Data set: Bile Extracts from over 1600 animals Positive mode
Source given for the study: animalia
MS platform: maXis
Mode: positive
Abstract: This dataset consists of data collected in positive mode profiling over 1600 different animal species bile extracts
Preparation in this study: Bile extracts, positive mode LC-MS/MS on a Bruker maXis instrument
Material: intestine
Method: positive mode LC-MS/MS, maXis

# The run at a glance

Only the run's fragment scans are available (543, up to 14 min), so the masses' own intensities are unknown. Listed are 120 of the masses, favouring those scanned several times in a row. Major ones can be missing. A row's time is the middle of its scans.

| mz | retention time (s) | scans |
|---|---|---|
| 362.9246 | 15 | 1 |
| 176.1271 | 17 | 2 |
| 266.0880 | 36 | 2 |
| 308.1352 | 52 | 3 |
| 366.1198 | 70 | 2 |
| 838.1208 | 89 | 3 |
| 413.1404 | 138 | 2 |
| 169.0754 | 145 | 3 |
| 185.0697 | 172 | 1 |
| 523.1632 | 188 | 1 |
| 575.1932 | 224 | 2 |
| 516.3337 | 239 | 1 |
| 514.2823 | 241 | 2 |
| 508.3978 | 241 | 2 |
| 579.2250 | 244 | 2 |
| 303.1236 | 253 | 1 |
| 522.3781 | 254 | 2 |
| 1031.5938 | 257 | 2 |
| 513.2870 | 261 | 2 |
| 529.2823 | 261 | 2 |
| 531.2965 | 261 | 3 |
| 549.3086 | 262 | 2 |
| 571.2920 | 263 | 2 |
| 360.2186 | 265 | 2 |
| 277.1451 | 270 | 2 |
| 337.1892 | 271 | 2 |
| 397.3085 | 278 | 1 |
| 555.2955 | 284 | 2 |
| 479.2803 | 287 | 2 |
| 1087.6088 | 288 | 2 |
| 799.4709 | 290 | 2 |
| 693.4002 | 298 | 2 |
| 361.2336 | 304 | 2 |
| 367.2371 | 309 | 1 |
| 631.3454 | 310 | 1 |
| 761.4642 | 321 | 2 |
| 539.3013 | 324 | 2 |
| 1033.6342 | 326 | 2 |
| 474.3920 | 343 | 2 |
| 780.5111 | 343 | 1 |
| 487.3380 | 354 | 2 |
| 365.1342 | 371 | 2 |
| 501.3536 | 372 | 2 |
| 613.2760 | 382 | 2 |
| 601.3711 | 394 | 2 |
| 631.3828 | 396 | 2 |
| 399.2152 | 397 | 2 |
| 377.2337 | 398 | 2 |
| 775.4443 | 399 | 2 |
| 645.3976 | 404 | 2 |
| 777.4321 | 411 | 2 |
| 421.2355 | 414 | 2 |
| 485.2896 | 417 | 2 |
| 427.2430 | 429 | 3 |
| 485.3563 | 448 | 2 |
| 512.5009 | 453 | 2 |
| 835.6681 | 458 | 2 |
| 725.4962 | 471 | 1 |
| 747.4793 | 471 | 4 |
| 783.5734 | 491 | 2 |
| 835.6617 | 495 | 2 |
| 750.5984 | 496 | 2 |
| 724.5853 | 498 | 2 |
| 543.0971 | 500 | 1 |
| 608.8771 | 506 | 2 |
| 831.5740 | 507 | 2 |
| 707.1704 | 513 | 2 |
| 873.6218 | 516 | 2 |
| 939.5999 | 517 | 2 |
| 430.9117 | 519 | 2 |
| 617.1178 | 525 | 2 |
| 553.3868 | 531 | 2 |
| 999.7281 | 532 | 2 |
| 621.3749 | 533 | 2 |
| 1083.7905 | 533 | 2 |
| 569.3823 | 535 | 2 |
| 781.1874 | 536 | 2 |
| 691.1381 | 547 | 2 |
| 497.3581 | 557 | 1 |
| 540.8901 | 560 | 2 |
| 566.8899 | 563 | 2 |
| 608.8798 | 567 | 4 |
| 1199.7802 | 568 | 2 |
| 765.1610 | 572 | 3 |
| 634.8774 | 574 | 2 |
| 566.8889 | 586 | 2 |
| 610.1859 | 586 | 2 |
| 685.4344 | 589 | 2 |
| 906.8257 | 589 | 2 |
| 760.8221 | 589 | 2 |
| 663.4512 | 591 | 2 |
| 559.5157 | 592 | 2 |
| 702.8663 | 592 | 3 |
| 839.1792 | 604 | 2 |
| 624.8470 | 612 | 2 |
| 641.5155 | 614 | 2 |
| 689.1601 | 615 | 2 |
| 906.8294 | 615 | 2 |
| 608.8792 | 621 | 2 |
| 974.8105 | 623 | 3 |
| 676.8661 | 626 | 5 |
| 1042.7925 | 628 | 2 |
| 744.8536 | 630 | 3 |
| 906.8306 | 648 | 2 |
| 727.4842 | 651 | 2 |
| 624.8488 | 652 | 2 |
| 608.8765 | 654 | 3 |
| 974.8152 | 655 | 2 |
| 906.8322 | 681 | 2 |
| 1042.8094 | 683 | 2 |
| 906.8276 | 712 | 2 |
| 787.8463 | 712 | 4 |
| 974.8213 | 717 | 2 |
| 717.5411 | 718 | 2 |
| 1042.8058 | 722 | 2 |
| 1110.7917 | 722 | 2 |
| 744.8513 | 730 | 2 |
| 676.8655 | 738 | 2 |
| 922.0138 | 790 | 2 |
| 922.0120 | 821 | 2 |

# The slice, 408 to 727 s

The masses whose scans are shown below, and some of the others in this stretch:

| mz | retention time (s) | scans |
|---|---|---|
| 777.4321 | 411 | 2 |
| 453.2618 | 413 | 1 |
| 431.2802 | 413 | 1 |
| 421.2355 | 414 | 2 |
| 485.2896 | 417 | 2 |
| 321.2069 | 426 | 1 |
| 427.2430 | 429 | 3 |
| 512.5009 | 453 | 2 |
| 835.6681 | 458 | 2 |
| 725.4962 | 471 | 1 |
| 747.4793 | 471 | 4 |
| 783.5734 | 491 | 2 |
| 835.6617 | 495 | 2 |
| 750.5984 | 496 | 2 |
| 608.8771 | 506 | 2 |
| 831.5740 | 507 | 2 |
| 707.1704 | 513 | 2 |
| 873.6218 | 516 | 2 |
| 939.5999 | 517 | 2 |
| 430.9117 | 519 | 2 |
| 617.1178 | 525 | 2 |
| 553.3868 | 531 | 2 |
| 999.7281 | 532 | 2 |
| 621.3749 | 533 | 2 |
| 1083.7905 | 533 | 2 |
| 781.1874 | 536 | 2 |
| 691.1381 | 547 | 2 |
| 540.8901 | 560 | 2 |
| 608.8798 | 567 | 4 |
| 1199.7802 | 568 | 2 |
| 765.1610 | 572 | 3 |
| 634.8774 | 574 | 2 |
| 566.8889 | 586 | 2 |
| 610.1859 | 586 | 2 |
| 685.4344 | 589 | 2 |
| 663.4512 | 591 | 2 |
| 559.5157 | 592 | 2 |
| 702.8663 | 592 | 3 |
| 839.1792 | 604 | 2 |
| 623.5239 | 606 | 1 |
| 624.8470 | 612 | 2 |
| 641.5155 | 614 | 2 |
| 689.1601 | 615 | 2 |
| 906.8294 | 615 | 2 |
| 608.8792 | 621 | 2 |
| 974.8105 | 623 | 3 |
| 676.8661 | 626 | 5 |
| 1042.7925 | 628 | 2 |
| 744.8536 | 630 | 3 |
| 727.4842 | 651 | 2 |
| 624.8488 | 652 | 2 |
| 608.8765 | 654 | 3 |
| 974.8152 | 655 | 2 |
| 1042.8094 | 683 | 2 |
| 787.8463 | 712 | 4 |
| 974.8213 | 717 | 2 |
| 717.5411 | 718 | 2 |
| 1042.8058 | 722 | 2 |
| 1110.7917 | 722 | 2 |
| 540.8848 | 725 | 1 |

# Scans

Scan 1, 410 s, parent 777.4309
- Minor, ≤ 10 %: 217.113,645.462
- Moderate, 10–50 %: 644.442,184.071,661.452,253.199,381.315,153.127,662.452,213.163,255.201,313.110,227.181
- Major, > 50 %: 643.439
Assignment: No annotation.

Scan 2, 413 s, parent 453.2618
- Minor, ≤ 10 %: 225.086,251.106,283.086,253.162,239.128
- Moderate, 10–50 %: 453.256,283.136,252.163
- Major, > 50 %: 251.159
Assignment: Ion formula probably C29H33N4O+. Much of the strong signal is not assigned to this ion.

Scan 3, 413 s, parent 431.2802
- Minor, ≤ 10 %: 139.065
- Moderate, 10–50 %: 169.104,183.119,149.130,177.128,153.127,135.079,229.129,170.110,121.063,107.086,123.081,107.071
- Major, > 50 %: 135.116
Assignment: Small ions: 107.086 C8H11+.

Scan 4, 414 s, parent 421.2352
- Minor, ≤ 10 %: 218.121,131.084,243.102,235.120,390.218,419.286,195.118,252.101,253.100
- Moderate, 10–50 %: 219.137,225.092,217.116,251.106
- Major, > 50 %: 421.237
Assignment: Ion formula probably C27H33O4+.

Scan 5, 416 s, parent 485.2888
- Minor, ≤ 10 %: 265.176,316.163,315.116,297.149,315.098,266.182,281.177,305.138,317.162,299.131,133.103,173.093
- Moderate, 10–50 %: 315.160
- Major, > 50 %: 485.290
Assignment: Tentatively CCCc1ccc(C2OC(C(O)CO)C3OC(c4ccc(CCC)cc4)OC(CCC)C3O2)cc1 (C29H40O6, [M+H]+). This scan alone may not settle the call. Confidence 0.63.
Chance of each structure for C29H40O6 [M+H]+: CCCc1ccc(C2OC(C(O)CO)C3OC(c4ccc(CCC)cc4)OC(CCC)C3O2)cc1 0.63; something else 0.37
Peak assignments: 485.290 = C29H41O6+ (precursor); 315.160 = C19H23O4+; 305.138 = C17H21O5+; 297.149 = C19H21O3+

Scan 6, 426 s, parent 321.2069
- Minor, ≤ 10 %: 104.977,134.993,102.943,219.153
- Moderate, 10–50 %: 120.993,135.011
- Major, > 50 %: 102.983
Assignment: Probably not a sample metabolite as such: calcium adduct ion, CaC18H33O2+. Confidence 0.56.

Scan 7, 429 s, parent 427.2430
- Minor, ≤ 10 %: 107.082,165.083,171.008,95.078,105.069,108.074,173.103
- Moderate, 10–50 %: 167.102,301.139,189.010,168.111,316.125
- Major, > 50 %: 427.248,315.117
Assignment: Ion formula probably C24H36NaO5+. This scan alone may not settle the call.

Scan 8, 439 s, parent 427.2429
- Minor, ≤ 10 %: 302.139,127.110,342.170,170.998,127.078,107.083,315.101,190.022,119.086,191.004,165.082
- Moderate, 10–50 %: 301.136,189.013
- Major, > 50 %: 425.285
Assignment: Ion formula probably C24H36NaO5+. This scan alone may not settle the call. Much of the strong signal is not assigned to this ion.

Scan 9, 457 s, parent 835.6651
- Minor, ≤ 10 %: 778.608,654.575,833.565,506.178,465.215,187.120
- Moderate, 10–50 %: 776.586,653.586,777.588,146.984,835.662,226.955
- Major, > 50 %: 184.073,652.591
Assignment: Ion C49H92N2O6P+, likely [M+H]+ of C49H91N2O6P; structure open. Confidence 0.74. Likely class: Sphingolipids.
Peak assignments: 835.662 = C49H92N2O6P+ (precursor); 778.608 = C46H85NO6P+ (loss of C3H7N); 777.588 = C45H82N2O6P+ (loss of C4H10); 184.073 = C5H15NO4P+; 146.984 = C4H4O4P+

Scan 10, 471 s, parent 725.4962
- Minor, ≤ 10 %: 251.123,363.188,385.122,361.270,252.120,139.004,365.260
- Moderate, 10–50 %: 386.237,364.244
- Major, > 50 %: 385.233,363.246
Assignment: The ion is C44H69O8+. Another ion of the same compound would help confirm this. Much of the strong signal is not assigned to this ion.

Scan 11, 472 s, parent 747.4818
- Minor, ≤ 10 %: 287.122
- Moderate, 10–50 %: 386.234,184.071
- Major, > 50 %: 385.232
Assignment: The ion is C44H68NaO8+. Confidence 0.96. Likely class: Benzene and substituted derivatives.
Peak assignments: 385.232 = C22H34NaO4+

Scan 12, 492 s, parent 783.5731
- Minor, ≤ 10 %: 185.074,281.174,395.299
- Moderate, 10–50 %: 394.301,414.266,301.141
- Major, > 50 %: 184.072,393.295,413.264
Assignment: Tentatively the lipid PC 36:4 (C44H80NO8P, [M+H]+). The selected precursor is its M+1 isotope peak. Confidence 0.60.

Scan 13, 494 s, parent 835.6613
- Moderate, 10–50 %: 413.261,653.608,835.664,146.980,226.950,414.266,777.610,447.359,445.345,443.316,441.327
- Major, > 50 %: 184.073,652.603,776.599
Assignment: Ion formula probably C47H93N2NaO6P+. Confidence 0.74.
Peak assignments: 835.664 = C47H93N2NaO6P+ (precursor); 777.610 = C45H87NaO6P+ (loss of C2H6N2)

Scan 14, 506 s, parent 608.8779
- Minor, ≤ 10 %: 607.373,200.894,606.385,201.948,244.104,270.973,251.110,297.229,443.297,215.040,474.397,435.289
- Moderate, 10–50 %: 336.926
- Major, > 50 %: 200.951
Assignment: Reads as inorganic or metal-containing ion. Confidence 0.80.

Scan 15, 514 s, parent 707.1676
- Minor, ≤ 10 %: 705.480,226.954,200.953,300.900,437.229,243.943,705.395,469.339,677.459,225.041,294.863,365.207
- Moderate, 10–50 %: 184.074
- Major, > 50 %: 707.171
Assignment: Reads as siloxane background ion. This scan alone may not settle the call. Confidence 0.93.

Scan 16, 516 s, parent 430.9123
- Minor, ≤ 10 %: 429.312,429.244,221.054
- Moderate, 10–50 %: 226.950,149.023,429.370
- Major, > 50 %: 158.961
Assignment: Reads as salt cluster ion. Confidence 0.80.

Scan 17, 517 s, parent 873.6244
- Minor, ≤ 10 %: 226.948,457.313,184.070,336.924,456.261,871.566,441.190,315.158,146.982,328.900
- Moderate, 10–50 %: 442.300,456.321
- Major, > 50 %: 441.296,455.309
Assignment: Ion formula probably C47H92KN2NaO6P+. Another ion of the same compound would help confirm this.

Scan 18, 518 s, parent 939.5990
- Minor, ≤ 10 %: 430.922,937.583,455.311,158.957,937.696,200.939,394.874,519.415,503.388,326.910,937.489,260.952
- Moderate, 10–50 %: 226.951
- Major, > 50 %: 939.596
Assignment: Ion formula probably C56H84NaO10+. Another ion of the same compound would help confirm this.

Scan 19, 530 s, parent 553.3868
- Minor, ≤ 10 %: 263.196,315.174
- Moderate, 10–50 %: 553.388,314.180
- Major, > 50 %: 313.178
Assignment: Ion C30H58NaO5S+, likely [M+Na]+ of C30H58O5S; structure open. Confidence 0.71.
Chance of each structure for C30H58O5S [M+Na]+: Didodecyl 3,3'-sulphinylbispropionate, CCCCCCCCCCCCOC(=O)CC[S+]([O-])CCC(=O)OCCCCCCCCCCCC 0.37; something else 0.63
Peak assignments: 553.388 = C30H58NaO5S+ (precursor); 313.178 = C15H30NaO3S+; 263.196 = C15H28NaO2+

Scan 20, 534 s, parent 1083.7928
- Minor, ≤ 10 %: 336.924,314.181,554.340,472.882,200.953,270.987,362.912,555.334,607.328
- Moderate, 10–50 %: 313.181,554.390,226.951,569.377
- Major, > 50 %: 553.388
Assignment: Comes out with scan 19, and the two masses fit one molecule, C30H58O5S, as [M+Na]+ there and [2M+Na]+ here. So this ion is probably C60H116NaO10S2+.

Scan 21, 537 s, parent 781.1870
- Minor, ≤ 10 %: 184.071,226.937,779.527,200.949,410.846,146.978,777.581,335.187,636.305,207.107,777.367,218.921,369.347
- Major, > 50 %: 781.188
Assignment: Reads as siloxane background ion. This scan alone may not settle the call. Confidence 0.93.

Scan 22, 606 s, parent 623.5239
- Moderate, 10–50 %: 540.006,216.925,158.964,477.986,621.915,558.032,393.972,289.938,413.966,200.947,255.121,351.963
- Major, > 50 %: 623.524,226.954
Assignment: Ion formula probably C38H71O6+. This scan alone may not settle the call.

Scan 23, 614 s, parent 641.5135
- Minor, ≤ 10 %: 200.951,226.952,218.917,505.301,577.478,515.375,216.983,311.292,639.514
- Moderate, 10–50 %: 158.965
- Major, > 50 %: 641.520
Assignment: Reads as inorganic or metal-containing ion. This scan alone may not settle the call. Confidence 0.76.

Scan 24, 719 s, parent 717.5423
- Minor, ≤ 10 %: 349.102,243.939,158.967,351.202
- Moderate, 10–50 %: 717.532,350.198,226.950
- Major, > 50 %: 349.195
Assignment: Ion formula probably C45H74NaO5+.

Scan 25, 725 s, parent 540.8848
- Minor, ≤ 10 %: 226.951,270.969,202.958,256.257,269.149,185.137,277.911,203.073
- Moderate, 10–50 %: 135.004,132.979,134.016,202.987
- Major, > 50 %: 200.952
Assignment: Reads as inorganic or metal-containing ion. Confidence 0.80.

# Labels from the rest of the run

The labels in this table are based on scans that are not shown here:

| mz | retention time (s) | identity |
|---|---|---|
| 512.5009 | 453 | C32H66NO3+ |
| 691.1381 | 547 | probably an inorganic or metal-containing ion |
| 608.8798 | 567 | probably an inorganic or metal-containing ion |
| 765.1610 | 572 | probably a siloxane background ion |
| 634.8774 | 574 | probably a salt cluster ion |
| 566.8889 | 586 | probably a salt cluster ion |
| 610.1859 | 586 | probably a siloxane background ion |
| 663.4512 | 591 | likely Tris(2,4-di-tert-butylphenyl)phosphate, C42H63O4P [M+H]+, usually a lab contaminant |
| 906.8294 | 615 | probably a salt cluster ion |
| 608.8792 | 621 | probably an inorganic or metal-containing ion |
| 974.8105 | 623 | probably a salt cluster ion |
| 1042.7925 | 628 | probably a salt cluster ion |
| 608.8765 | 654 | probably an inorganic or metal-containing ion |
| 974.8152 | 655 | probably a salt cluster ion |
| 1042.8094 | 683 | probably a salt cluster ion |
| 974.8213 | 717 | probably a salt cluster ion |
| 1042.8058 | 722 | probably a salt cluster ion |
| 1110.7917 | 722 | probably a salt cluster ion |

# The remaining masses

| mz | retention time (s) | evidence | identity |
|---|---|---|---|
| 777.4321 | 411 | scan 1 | unknown |
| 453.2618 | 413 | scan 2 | tentatively C29H33N4O+ (the spectrum may be mixed) |
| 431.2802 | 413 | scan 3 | unknown |
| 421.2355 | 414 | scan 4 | tentatively C27H33O4+ |
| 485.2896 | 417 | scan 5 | tentatively CCCc1ccc(C2OC(C(O)CO)C3OC(c4ccc(CCC)cc4)OC(CCC)C3O2)cc1, C29H40O6 [M+H]+ |
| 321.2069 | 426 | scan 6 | probably a calcium adduct ion |
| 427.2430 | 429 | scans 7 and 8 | tentatively C24H36NaO5+ |
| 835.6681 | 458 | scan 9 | probably C49H91N2O6P [M+H]+ |
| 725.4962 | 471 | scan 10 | probably C44H69O8+ (the spectrum may be mixed) |
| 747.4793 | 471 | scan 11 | C44H68NaO8+ |
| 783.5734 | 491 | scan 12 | perhaps an isotope peak of C44H81NO8P+ |
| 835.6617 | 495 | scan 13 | tentatively C47H93N2NaO6P+ |
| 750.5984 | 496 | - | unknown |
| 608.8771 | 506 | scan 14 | probably an inorganic or metal-containing ion |
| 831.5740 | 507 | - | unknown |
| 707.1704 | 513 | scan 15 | probably a siloxane background ion |
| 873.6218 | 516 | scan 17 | tentatively C47H92KN2NaO6P+ |
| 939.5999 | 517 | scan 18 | tentatively C56H84NaO10+ |
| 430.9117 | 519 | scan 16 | probably a salt cluster ion |
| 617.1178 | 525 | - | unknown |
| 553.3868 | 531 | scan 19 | probably C30H58O5S [M+Na]+ |
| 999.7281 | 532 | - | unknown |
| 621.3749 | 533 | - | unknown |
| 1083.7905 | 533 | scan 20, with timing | probably [2M+Na]+ of the molecule that gives 553.3868 (C30H58O5S) |
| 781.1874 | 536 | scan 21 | probably a siloxane background ion |
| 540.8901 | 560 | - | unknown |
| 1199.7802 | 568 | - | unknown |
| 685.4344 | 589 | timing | probably [M+Na]+ of the molecule that gives 663.4512 (likely Tris(2,4-di-tert-butylphenyl)phosphate), usually a lab contaminant |
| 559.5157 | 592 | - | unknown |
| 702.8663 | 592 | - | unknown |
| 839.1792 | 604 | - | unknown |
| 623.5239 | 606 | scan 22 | tentatively C38H71O6+ |
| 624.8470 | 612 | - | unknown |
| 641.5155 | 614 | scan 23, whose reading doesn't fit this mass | unknown |
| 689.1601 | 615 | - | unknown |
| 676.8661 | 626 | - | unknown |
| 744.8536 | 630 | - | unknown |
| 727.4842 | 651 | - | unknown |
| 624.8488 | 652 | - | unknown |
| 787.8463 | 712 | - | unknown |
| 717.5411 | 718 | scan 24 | tentatively C45H74NaO5+ |
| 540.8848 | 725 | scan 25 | probably an inorganic or metal-containing ion |

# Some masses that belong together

- At 531 s, 2 masses probably come from one molecule, C30H58O5S: 553.3868 [M+Na]+ and 1083.7905 [2M+Na]+.
- At 591 s, 2 masses probably come from one molecule, likely Tris(2,4-di-tert-butylphenyl)phosphate (C42H63O4P), usually a lab contaminant: 663.4512 [M+H]+ and 685.4344 [M+Na]+.